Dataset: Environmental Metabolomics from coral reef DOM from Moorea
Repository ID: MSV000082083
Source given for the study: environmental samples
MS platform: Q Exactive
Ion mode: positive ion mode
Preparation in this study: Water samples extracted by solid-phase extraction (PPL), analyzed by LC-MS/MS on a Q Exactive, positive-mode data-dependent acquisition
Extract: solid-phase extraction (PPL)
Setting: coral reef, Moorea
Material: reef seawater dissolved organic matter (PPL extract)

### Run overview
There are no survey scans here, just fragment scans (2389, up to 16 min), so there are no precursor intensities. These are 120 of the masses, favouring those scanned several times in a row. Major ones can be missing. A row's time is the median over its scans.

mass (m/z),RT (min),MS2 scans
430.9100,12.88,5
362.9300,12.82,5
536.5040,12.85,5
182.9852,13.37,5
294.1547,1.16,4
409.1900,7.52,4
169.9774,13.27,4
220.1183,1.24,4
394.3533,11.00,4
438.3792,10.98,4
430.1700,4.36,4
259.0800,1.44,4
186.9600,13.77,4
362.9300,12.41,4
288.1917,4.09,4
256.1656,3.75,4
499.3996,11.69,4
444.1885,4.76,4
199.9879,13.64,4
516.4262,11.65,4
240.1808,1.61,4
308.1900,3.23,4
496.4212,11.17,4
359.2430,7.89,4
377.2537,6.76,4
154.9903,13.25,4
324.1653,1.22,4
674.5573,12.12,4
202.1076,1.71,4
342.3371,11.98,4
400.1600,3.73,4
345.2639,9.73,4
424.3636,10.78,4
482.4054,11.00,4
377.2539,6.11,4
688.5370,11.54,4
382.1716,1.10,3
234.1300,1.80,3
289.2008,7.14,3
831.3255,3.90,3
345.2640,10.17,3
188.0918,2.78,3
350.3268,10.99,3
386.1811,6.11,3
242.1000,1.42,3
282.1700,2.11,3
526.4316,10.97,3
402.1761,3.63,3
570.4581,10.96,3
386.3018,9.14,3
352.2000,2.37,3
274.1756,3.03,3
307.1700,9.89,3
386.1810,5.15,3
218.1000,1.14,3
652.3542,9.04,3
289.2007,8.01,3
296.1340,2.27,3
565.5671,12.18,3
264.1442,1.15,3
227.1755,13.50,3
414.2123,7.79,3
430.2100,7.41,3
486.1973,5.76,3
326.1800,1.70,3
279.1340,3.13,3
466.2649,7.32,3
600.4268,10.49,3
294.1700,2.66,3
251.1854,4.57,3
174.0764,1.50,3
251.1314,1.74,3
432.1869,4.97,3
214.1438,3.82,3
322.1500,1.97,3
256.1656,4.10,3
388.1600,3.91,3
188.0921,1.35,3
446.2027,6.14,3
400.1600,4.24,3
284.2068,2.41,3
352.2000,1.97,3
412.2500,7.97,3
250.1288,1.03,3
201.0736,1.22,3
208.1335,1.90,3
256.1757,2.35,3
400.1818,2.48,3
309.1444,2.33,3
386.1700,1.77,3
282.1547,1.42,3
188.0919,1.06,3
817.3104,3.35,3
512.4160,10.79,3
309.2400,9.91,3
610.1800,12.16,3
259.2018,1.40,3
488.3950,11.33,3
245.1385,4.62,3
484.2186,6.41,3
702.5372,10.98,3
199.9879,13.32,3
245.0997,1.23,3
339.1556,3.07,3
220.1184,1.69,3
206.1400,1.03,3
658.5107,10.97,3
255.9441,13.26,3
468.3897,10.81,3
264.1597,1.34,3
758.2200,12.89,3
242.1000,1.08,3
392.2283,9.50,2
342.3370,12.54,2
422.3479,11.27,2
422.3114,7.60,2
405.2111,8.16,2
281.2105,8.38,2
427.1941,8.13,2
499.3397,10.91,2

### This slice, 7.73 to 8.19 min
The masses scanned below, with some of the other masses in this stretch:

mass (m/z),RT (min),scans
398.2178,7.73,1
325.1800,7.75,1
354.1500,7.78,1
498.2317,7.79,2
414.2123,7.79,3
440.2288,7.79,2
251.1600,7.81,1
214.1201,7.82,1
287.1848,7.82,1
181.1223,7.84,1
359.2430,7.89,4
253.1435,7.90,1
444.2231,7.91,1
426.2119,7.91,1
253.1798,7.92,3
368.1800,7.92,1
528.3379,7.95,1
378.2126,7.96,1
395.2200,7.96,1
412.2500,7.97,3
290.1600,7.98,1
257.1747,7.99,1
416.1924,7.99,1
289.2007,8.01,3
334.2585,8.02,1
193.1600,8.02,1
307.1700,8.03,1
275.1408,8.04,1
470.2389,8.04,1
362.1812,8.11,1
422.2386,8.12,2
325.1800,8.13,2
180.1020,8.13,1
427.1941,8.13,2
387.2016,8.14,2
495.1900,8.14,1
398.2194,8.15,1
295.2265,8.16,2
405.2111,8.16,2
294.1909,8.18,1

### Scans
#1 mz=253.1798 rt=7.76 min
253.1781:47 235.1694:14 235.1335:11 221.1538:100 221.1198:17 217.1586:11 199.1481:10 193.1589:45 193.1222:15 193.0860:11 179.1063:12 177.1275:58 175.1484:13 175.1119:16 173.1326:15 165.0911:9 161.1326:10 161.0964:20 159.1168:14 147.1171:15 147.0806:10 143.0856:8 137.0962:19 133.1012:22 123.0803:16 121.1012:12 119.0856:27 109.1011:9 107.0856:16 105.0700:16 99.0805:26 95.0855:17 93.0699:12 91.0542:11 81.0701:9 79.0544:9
C15H25O3+; most likely C15H24O3 as [M+H]+. No structure assigned. Confidence 0.89.
Annotated peaks:
  m/z 79.0544 C6H7+ loss of C9H18O3
  m/z 81.0701 C6H9+ loss of C9H16O3
  m/z 91.0542 C7H7+ loss of C8H18O3
  m/z 93.0699 C7H9+ loss of C8H16O3
  m/z 95.0855 C7H11+ loss of C8H14O3
  m/z 99.0805 C6H11O+ loss of C9H14O2
  m/z 105.0700 C8H9+ loss of C7H16O3
  m/z 107.0856 C8H11+ loss of C7H14O3
  m/z 109.1011 C8H13+ loss of C7H12O3
  m/z 119.0856 C9H11+ loss of C6H14O3
  m/z 121.1012 C9H13+ loss of C6H12O3
  m/z 123.0803 C8H11O+ loss of C7H14O2
  m/z 133.1012 C10H13+ loss of C5H12O3
  m/z 137.0962 C9H13O+ loss of C6H12O2
  m/z 147.1171 C11H15+ loss of C4H10O3
  m/z 159.1168 C12H15+
  m/z 161.1326 C12H17+ loss of C3H8O3
  m/z 165.0911 C10H13O2+ loss of C5H12O
  m/z 173.1326 C13H17+
  m/z 175.1119 C12H15O+
  m/z 175.1484 C13H19+ loss of C2H6O3
  m/z 177.1275 C12H17O+ loss of C3H8O2
  m/z 179.1063 C11H15O2+ loss of C4H10O
  m/z 193.1222 C12H17O2+ loss of C3H8O
  m/z 193.1589 C13H21O+ loss of C2H4O2
  m/z 199.1481 C15H19+ loss of 3 H2O
  m/z 217.1586 C15H21O+ loss of 2 H2O
  m/z 221.1538 C14H21O2+ loss of CH4O
  m/z 235.1694 C15H23O2+ loss of H2O
  m/z 253.1781 C15H25O3+ (precursor)

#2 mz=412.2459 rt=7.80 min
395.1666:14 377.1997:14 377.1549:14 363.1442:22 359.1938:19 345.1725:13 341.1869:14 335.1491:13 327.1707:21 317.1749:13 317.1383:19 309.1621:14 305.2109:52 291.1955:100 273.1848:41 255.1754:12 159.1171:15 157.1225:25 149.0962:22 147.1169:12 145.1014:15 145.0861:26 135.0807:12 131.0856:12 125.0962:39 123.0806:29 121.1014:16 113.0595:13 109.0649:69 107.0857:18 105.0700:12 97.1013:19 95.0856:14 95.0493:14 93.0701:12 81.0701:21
Best ion formula, uncertain: C19H39ClNO6+. Confidence 0.88.
Annotated peaks:
  m/z 81.0701 C6H9+
  m/z 93.0701 C7H9+
  m/z 95.0493 C6H7O+
  m/z 95.0856 C7H11+
  m/z 97.1013 C7H13+
  m/z 105.0700 C8H9+
  m/z 107.0857 C8H11+
  m/z 109.0649 C7H9O+
  m/z 113.0595 C6H9O2+
  m/z 121.1014 C9H13+
  m/z 123.0806 C8H11O+
  m/z 125.0962 C8H13O+
  m/z 131.0856 C10H11+
  m/z 135.0807 C9H11O+
  m/z 145.0861 C7H13O3+
  m/z 145.1014 C11H13+
  m/z 147.1169 C11H15+
  m/z 149.0962 C10H13O+
  m/z 157.1225 C9H17O2+
  m/z 159.1171 C12H15+
  m/z 309.1621 C18H26ClO2+
  m/z 341.1869 C19H30ClO3+

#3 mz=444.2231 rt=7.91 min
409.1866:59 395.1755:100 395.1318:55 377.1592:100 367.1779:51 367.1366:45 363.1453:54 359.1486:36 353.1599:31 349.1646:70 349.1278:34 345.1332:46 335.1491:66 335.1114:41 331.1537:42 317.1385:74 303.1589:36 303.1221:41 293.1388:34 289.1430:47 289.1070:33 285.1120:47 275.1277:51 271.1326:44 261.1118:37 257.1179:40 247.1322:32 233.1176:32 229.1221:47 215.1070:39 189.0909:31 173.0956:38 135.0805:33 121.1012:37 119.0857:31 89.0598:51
C21H34NO9+; most likely C21H30O9 as [M+NH4]+. No structure assigned. Confidence 0.96.
Annotated peaks:
  m/z 89.0598 C4H9O2+
  m/z 119.0857 C9H11+
  m/z 121.1012 C9H13+
  m/z 135.0805 C9H11O+
  m/z 173.0956 C12H13O+
  m/z 189.0909 C12H13O2+
  m/z 215.1070 C14H15O2+
  m/z 229.1221 C15H17O2+
  m/z 233.1176 C14H17O3+
  m/z 247.1322 C15H19O3+ loss of C6H15NO6
  m/z 293.1388 C16H21O5+ loss of C5H13NO4
  m/z 303.1589 C18H23O4+
  m/z 317.1385 C18H21O5+
  m/z 331.1537 C19H23O5+
  m/z 335.1491 C18H23O6+
  m/z 345.1332 C19H21O6+
  m/z 349.1278 C18H21O7+
  m/z 349.1646 C19H25O6+
  m/z 353.1599 C18H25O7+ loss of C3H9NO2
  m/z 359.1486 C20H23O6+
  m/z 363.1453 C19H23O7+
  m/z 377.1592 C20H25O7+
  m/z 409.1866 C21H29O8+ loss of H2O + NH3

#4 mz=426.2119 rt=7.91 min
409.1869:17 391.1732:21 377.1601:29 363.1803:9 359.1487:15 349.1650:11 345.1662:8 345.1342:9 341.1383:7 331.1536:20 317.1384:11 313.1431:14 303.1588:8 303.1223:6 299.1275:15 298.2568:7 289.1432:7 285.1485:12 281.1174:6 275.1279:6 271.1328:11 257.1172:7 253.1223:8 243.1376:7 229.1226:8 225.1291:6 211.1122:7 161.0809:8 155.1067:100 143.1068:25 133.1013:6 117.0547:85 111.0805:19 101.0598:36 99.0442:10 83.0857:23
C21H32NO8+; most likely C21H28O8 as [M+NH4]+. No structure assigned. Confidence 0.98.
Annotated peaks:
  m/z 83.0857 C6H11+
  m/z 99.0442 C5H7O2+
  m/z 101.0598 C5H9O2+
  m/z 111.0805 C7H11O+
  m/z 117.0547 C5H9O3+
  m/z 133.1013 C10H13+
  m/z 143.1068 C8H15O2+
  m/z 155.1067 C9H15O2+
  m/z 161.0809 C7H13O4+
  m/z 211.1122 C15H15O+
  m/z 229.1226 C15H17O2+ loss of C6H15NO6
  m/z 243.1376 C16H19O2+ loss of C5H13NO6
  m/z 275.1279 C16H19O4+ loss of C5H13NO4
  m/z 281.1174 C18H17O3+
  m/z 285.1485 C18H21O3+
  m/z 289.1432 C17H21O4+ loss of C4H11NO4
  m/z 299.1275 C18H19O4+
  m/z 303.1588 C18H23O4+ loss of C3H9NO4
  m/z 313.1431 C19H21O4+
  m/z 317.1384 C18H21O5+
  m/z 331.1536 C19H23O5+
  m/z 341.1383 C20H21O5+
  m/z 345.1342 C19H21O6+
  m/z 349.1650 C19H25O6+ loss of C2H7NO2
  m/z 359.1487 C20H23O6+
  m/z 363.1803 C20H27O6+ loss of CH5NO2
  m/z 377.1601 C20H25O7+
  m/z 409.1869 C21H29O8+ loss of NH3

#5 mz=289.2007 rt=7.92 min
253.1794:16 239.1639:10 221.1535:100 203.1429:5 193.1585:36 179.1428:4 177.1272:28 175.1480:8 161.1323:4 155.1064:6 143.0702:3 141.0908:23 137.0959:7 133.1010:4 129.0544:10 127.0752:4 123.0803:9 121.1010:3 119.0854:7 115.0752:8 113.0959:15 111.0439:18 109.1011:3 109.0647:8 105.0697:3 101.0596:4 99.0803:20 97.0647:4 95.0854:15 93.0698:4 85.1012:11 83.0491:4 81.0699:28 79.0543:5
C15H29O5+; most likely C15H28O5 as [M+H]+. No structure assigned. Confidence 0.99.
Annotated peaks:
  m/z 79.0543 C6H7+
  m/z 81.0699 C6H9+
  m/z 83.0491 C5H7O+
  m/z 85.1012 C6H13+
  m/z 93.0698 C7H9+
  m/z 95.0854 C7H11+ loss of C8H18O5
  m/z 97.0647 C6H9O+ loss of C9H20O4
  m/z 99.0803 C6H11O+ loss of C9H18O4
  m/z 101.0596 C5H9O2+ loss of C10H20O3
  m/z 109.0647 C7H9O+
  m/z 111.0439 C6H7O2+
  m/z 113.0959 C7H13O+ loss of C8H16O4
  m/z 115.0752 C6H11O2+ loss of C9H18O3
  m/z 119.0854 C9H11+
  m/z 123.0803 C8H11O+
  m/z 129.0544 C6H9O3+ loss of C9H20O2
  m/z 137.0959 C9H13O+
  m/z 141.0908 C8H13O2+ loss of C7H16O3
  m/z 155.1064 C9H15O2+ loss of C6H14O3
  m/z 175.1480 C13H19+
  m/z 177.1272 C12H17O+
  m/z 193.1585 C13H21O+
  m/z 203.1429 C14H19O+
  m/z 221.1535 C14H21O2+
  m/z 239.1639 C14H23O3+
  m/z 253.1794 C15H25O3+ loss of 2 H2O

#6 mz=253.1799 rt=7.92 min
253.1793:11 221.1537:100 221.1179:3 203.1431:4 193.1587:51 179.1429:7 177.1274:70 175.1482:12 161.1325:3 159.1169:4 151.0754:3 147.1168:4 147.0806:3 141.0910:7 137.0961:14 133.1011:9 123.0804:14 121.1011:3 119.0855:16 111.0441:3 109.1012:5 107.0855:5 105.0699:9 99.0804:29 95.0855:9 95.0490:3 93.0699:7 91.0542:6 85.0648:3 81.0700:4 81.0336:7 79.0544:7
Composition C15H25O3+; not identified further. Confidence 1.00.
Annotated peaks:
  m/z 79.0544 C6H7+ loss of C9H18O3
  m/z 81.0336 C5H5O+ loss of C10H20O2
  m/z 81.0700 C6H9+ loss of C9H16O3
  m/z 91.0542 C7H7+ loss of C8H18O3
  m/z 93.0699 C7H9+ loss of C8H16O3
  m/z 95.0855 C7H11+ loss of C8H14O3
  m/z 99.0804 C6H11O+ loss of C9H14O2
  m/z 105.0699 C8H9+ loss of C7H16O3
  m/z 107.0855 C8H11+ loss of C7H14O3
  m/z 109.1012 C8H13+ loss of C7H12O3
  m/z 119.0855 C9H11+ loss of C6H14O3
  m/z 123.0804 C8H11O+ loss of C7H14O2
  m/z 133.1011 C10H13+ loss of C5H12O3
  m/z 137.0961 C9H13O+ loss of C6H12O2
  m/z 141.0910 C8H13O2+ loss of C7H12O
  m/z 159.1169 C12H15+
  m/z 175.1482 C13H19+ loss of C2H6O3
  m/z 177.1274 C12H17O+ loss of C3H8O2
  m/z 179.1429 C12H19O+ loss of C3H6O2
  m/z 193.1587 C13H21O+ loss of C2H4O2
  m/z 203.1431 C14H19O+
  m/z 221.1537 C14H21O2+ loss of CH4O
  m/z 253.1793 C15H25O3+ (precursor)

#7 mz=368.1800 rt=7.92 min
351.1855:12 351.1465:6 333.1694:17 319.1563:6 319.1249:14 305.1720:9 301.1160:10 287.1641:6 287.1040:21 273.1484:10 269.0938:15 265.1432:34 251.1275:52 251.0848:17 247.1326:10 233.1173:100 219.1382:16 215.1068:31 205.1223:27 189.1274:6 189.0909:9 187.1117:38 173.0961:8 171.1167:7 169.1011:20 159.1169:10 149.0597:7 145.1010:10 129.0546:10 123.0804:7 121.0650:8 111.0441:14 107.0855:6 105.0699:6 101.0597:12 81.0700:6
Reads as calcium adduct ion (CaC17H32N2O2S+). Confidence 0.51.

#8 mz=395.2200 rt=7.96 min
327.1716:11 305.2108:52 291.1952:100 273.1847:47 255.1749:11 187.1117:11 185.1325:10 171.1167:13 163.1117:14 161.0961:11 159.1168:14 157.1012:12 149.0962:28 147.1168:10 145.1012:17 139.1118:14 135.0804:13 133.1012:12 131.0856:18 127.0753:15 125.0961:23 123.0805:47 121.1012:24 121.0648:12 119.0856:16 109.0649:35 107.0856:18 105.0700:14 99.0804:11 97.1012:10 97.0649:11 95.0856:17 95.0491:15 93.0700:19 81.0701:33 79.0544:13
Best ion formula, uncertain: C19H36ClO6+. This ion alone may not settle the call. Confidence 0.67.
Annotated peaks:
  m/z 79.0544 C6H7+
  m/z 81.0701 C6H9+
  m/z 93.0700 C7H9+
  m/z 95.0491 C6H7O+
  m/z 95.0856 C7H11+
  m/z 97.0649 C6H9O+
  m/z 97.1012 C7H13+
  m/z 99.0804 C6H11O+
  m/z 105.0700 C8H9+
  m/z 107.0856 C8H11+
  m/z 109.0649 C7H9O+
  m/z 119.0856 C9H11+
  m/z 121.0648 C8H9O+
  m/z 121.1012 C9H13+
  m/z 123.0805 C8H11O+
  m/z 125.0961 C8H13O+
  m/z 127.0753 C7H11O2+
  m/z 131.0856 C10H11+
  m/z 133.1012 C10H13+
  m/z 135.0804 C9H11O+
  m/z 139.1118 C9H15O+
  m/z 145.1012 C11H13+
  m/z 147.1168 C11H15+
  m/z 149.0962 C10H13O+
  m/z 157.1012 C12H13+
  m/z 159.1168 C12H15+
  m/z 161.0961 C11H13O+
  m/z 163.1117 C11H15O+
  m/z 171.1167 C13H15+
  m/z 185.1325 C14H17+
  m/z 187.1117 C13H15O+
  m/z 273.1847 C18H25O2+
  m/z 291.1952 C18H27O3+
  m/z 305.2108 C19H29O3+
  m/z 327.1716 C18H28ClO3+

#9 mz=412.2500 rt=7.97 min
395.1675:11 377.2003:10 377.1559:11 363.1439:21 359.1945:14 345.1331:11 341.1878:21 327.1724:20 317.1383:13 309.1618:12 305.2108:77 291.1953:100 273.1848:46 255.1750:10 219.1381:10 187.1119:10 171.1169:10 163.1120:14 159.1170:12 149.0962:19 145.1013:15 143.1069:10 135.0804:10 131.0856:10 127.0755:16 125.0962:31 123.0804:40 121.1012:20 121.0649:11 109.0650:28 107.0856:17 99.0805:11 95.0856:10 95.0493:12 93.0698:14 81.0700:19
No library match. No confident formula. Fragments with one fitting formula: 171.1169 C13H15+, 163.1120 C11H15O+, 159.1170 C12H15+, 149.0962 C10H13O+, 145.1013 C11H13+, 143.1069 C8H15O2+, 135.0804 C9H11O+, 131.0856 C10H11+, 127.0755 C7H11O2+, 125.0962 C8H13O+, 123.0804 C8H11O+, 121.1012 C9H13+, 121.0649 C8H9O+, 109.0650 C7H9O+, 107.0856 C8H11+, 99.0805 C6H11O+, 95.0856 C7H11+, 95.0493 C6H7O+, 93.0698 C7H9+, 81.0700 C6H9+.

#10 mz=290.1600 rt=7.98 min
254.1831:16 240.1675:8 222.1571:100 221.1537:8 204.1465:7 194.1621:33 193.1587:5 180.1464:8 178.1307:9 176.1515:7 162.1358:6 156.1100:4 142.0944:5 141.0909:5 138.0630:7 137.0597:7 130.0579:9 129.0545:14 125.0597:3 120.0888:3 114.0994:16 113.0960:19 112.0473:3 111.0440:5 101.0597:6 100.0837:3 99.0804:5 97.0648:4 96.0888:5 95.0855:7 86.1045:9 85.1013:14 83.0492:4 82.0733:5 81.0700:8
Composition C13H24NO6+; not identified further. This scan alone may not settle the call. Some main peaks are unassigned, so the spectrum may be mixed.

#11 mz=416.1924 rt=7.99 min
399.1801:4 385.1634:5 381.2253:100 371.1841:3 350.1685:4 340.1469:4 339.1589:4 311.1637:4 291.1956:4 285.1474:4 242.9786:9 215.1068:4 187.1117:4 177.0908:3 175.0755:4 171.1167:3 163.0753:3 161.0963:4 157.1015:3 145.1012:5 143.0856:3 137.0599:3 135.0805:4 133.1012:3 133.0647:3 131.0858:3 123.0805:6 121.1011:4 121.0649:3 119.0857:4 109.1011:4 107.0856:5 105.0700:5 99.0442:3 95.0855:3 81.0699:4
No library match. No confident formula. Fragments with one fitting formula: 145.1012 C11H13+, 123.0805 C8H11O+, 107.0856 C8H11+.

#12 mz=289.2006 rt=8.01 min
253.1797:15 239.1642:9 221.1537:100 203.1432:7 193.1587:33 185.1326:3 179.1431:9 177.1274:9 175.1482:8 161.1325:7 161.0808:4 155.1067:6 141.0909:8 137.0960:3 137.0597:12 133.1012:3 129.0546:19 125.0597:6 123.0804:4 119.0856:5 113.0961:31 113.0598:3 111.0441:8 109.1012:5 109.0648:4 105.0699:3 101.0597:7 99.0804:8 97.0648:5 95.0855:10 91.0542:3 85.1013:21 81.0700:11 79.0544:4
C15H29O5+; most likely C15H28O5 as [M+H]+. No structure assigned. Confidence 1.00.
Annotated peaks:
  m/z 81.0700 C6H9+
  m/z 85.1013 C6H13+
  m/z 95.0855 C7H11+ loss of C8H18O5
  m/z 97.0648 C6H9O+ loss of C9H20O4
  m/z 99.0804 C6H11O+ loss of C9H18O4
  m/z 101.0597 C5H9O2+ loss of C10H20O3
  m/z 109.0648 C7H9O+
  m/z 109.1012 C8H13+ loss of C7H16O5
  m/z 111.0441 C6H7O2+
  m/z 113.0961 C7H13O+ loss of C8H16O4
  m/z 119.0856 C9H11+
  m/z 125.0597 C7H9O2+
  m/z 129.0546 C6H9O3+ loss of C9H20O2
  m/z 137.0597 C8H9O2+
  m/z 141.0909 C8H13O2+ loss of C7H16O3
  m/z 155.1067 C9H15O2+ loss of C6H14O3
  m/z 161.1325 C12H17+
  m/z 175.1482 C13H19+
  m/z 177.1274 C12H17O+
  m/z 179.1431 C12H19O+
  m/z 193.1587 C13H21O+
  m/z 203.1432 C14H19O+
  m/z 221.1537 C14H21O2+
  m/z 239.1642 C14H23O3+
  m/z 253.1797 C15H25O3+ loss of 2 H2O

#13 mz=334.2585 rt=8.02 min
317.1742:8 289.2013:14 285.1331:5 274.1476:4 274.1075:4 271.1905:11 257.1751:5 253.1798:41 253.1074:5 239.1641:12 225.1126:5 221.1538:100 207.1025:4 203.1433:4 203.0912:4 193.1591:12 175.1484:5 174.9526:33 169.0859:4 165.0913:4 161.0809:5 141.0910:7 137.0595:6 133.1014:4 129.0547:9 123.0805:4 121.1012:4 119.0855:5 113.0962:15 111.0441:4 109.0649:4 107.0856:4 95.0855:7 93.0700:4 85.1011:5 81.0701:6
C17H36NO5+; most likely C17H32O5 as [M+NH4]+. No structure assigned. Confidence 0.89.
Annotated peaks:
  m/z 81.0701 C6H9+
  m/z 85.1011 C6H13+
  m/z 95.0855 C7H11+
  m/z 107.0856 C8H11+
  m/z 109.0649 C7H9O+
  m/z 111.0441 C6H7O2+
  m/z 113.0962 C7H13O+
  m/z 119.0855 C9H11+
  m/z 121.1012 C9H13+
  m/z 129.0547 C6H9O3+
  m/z 137.0595 C8H9O2+
  m/z 141.0910 C8H13O2+
  m/z 161.0809 C7H13O4+ loss of C10H23NO
  m/z 165.0913 C10H13O2+
  m/z 175.1484 C13H19+
  m/z 203.1433 C14H19O+
  m/z 221.1538 C14H21O2+
  m/z 239.1641 C14H23O3+
  m/z 253.1798 C15H25O3+
  m/z 257.1751 C14H25O4+
  m/z 271.1905 C15H27O4+
  m/z 289.2013 C15H29O5+ loss of C2H7N

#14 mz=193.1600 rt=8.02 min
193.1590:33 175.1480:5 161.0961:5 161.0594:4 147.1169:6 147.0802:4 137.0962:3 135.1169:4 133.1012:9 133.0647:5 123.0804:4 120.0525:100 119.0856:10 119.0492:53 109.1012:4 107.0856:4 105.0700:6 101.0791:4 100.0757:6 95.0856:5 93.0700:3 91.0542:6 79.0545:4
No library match. No confident formula. Fragments with one fitting formula: 147.1169 C11H15+, 133.1012 C10H13+, 119.0856 C9H11+, 105.0700 C8H9+, 91.0542 C7H7+.

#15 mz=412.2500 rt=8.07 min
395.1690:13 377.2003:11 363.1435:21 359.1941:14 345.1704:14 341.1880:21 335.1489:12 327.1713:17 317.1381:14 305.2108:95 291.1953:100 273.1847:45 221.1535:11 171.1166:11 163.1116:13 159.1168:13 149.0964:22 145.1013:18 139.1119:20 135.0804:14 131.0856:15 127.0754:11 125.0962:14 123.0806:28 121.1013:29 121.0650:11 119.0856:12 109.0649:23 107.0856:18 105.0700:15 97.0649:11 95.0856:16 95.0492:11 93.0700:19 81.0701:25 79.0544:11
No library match. No confident formula. Fragments with one fitting formula: 171.1166 C13H15+, 163.1116 C11H15O+, 159.1168 C12H15+, 149.0964 C10H13O+, 145.1013 C11H13+, 139.1119 C9H15O+, 135.0804 C9H11O+, 131.0856 C10H11+, 127.0754 C7H11O2+, 125.0962 C8H13O+, 123.0806 C8H11O+, 121.1013 C9H13+, 121.0650 C8H9O+, 119.0856 C9H11+, 109.0649 C7H9O+, 107.0856 C8H11+, 105.0700 C8H9+, 97.0649 C6H9O+, 95.0856 C7H11+, 95.0492 C6H7O+, 93.0700 C7H9+, 81.0701 C6H9+, 79.0544 C6H7+.

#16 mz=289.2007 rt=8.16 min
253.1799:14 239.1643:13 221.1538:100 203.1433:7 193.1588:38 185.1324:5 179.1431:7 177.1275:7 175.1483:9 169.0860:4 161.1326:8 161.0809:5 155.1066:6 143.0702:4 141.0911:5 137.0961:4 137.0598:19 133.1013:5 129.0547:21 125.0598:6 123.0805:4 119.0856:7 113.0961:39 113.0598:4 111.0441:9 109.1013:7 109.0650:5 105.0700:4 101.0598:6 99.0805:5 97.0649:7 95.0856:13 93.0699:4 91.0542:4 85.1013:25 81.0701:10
C15H29O5+; most likely C15H28O5 as [M+H]+. No structure assigned. Confidence 1.00.
Annotated peaks:
  m/z 81.0701 C6H9+
  m/z 85.1013 C6H13+
  m/z 95.0856 C7H11+ loss of C8H18O5
  m/z 97.0649 C6H9O+ loss of C9H20O4
  m/z 99.0805 C6H11O+ loss of C9H18O4
  m/z 101.0598 C5H9O2+ loss of C10H20O3
  m/z 109.0650 C7H9O+
  m/z 109.1013 C8H13+ loss of C7H16O5
  m/z 111.0441 C6H7O2+
  m/z 113.0598 C6H9O2+ loss of C9H20O3
  m/z 113.0961 C7H13O+ loss of C8H16O4
  m/z 119.0856 C9H11+
  m/z 123.0805 C8H11O+
  m/z 125.0598 C7H9O2+
  m/z 129.0547 C6H9O3+ loss of C9H20O2
  m/z 133.1013 C10H13+
  m/z 137.0598 C8H9O2+
  m/z 141.0911 C8H13O2+ loss of C7H16O3
  m/z 155.1066 C9H15O2+ loss of C6H14O3
  m/z 161.0809 C7H13O4+ loss of C8H16O
  m/z 161.1326 C12H17+
  m/z 175.1483 C13H19+
  m/z 177.1275 C12H17O+
  m/z 179.1431 C12H19O+
  m/z 185.1324 C14H17+
  m/z 193.1588 C13H21O+
  m/z 203.1433 C14H19O+
  m/z 221.1538 C14H21O2+
  m/z 239.1643 C14H23O3+
  m/z 253.1799 C15H25O3+ loss of 2 H2O

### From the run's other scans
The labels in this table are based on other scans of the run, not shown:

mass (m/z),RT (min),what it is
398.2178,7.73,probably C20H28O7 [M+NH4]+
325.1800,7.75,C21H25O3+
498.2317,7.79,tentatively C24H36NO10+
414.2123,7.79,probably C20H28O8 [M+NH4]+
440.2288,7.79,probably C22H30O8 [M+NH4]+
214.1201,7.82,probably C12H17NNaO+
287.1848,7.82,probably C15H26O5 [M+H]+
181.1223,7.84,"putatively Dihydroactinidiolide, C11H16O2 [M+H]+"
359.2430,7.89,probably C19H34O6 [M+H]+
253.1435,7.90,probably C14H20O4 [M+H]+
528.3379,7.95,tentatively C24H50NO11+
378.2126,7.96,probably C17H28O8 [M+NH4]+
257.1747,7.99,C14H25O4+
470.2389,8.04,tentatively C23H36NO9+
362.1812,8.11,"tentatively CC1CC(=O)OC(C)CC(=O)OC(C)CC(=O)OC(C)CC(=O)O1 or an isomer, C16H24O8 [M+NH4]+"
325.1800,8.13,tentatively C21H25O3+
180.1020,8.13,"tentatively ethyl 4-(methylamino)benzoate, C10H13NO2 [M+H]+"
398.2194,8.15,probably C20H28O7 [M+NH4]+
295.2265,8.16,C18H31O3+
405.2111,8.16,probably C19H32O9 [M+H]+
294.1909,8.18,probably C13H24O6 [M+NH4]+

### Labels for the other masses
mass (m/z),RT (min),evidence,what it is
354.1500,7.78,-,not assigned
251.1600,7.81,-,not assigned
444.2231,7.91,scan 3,probably C21H30O9 [M+NH4]+
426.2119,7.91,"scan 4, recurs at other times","probably C21H28O8 [M+NH4]+ (perhaps background, or a peak's tail)"
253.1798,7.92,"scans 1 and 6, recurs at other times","probably C15H24O3 [M+H]+ (perhaps background, or a peak's tail)"
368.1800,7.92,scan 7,probably a calcium adduct ion
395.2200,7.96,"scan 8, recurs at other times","tentatively C19H36ClO6+ (perhaps background, or a peak's tail)"
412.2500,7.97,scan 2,tentatively C19H39ClNO6+
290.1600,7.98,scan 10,probably C13H24NO6+ (the spectrum may be mixed)
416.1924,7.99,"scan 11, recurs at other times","not assigned (perhaps background, or a peak's tail)"
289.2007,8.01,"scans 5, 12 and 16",probably C15H28O5 [M+H]+
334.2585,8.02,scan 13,probably C17H32O5 [M+NH4]+
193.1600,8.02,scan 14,not assigned
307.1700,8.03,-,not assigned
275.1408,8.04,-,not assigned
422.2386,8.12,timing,probably [M+NH4]+ of the molecule that gives 405.2111 (C19H32O9)
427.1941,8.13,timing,probably [M+Na]+ of the molecule that gives 405.2111 (C19H32O9)
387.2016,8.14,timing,probably [M+H-H2O]+ of the molecule that gives 405.2111 (C19H32O9)
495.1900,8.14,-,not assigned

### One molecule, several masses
- At 8.16 min, 4 masses probably come from one molecule, C19H32O9: 405.2111 [M+H]+, 427.1941 [M+Na]+, 422.2386 [M+NH4]+ and 387.2016 [M+H-H2O]+.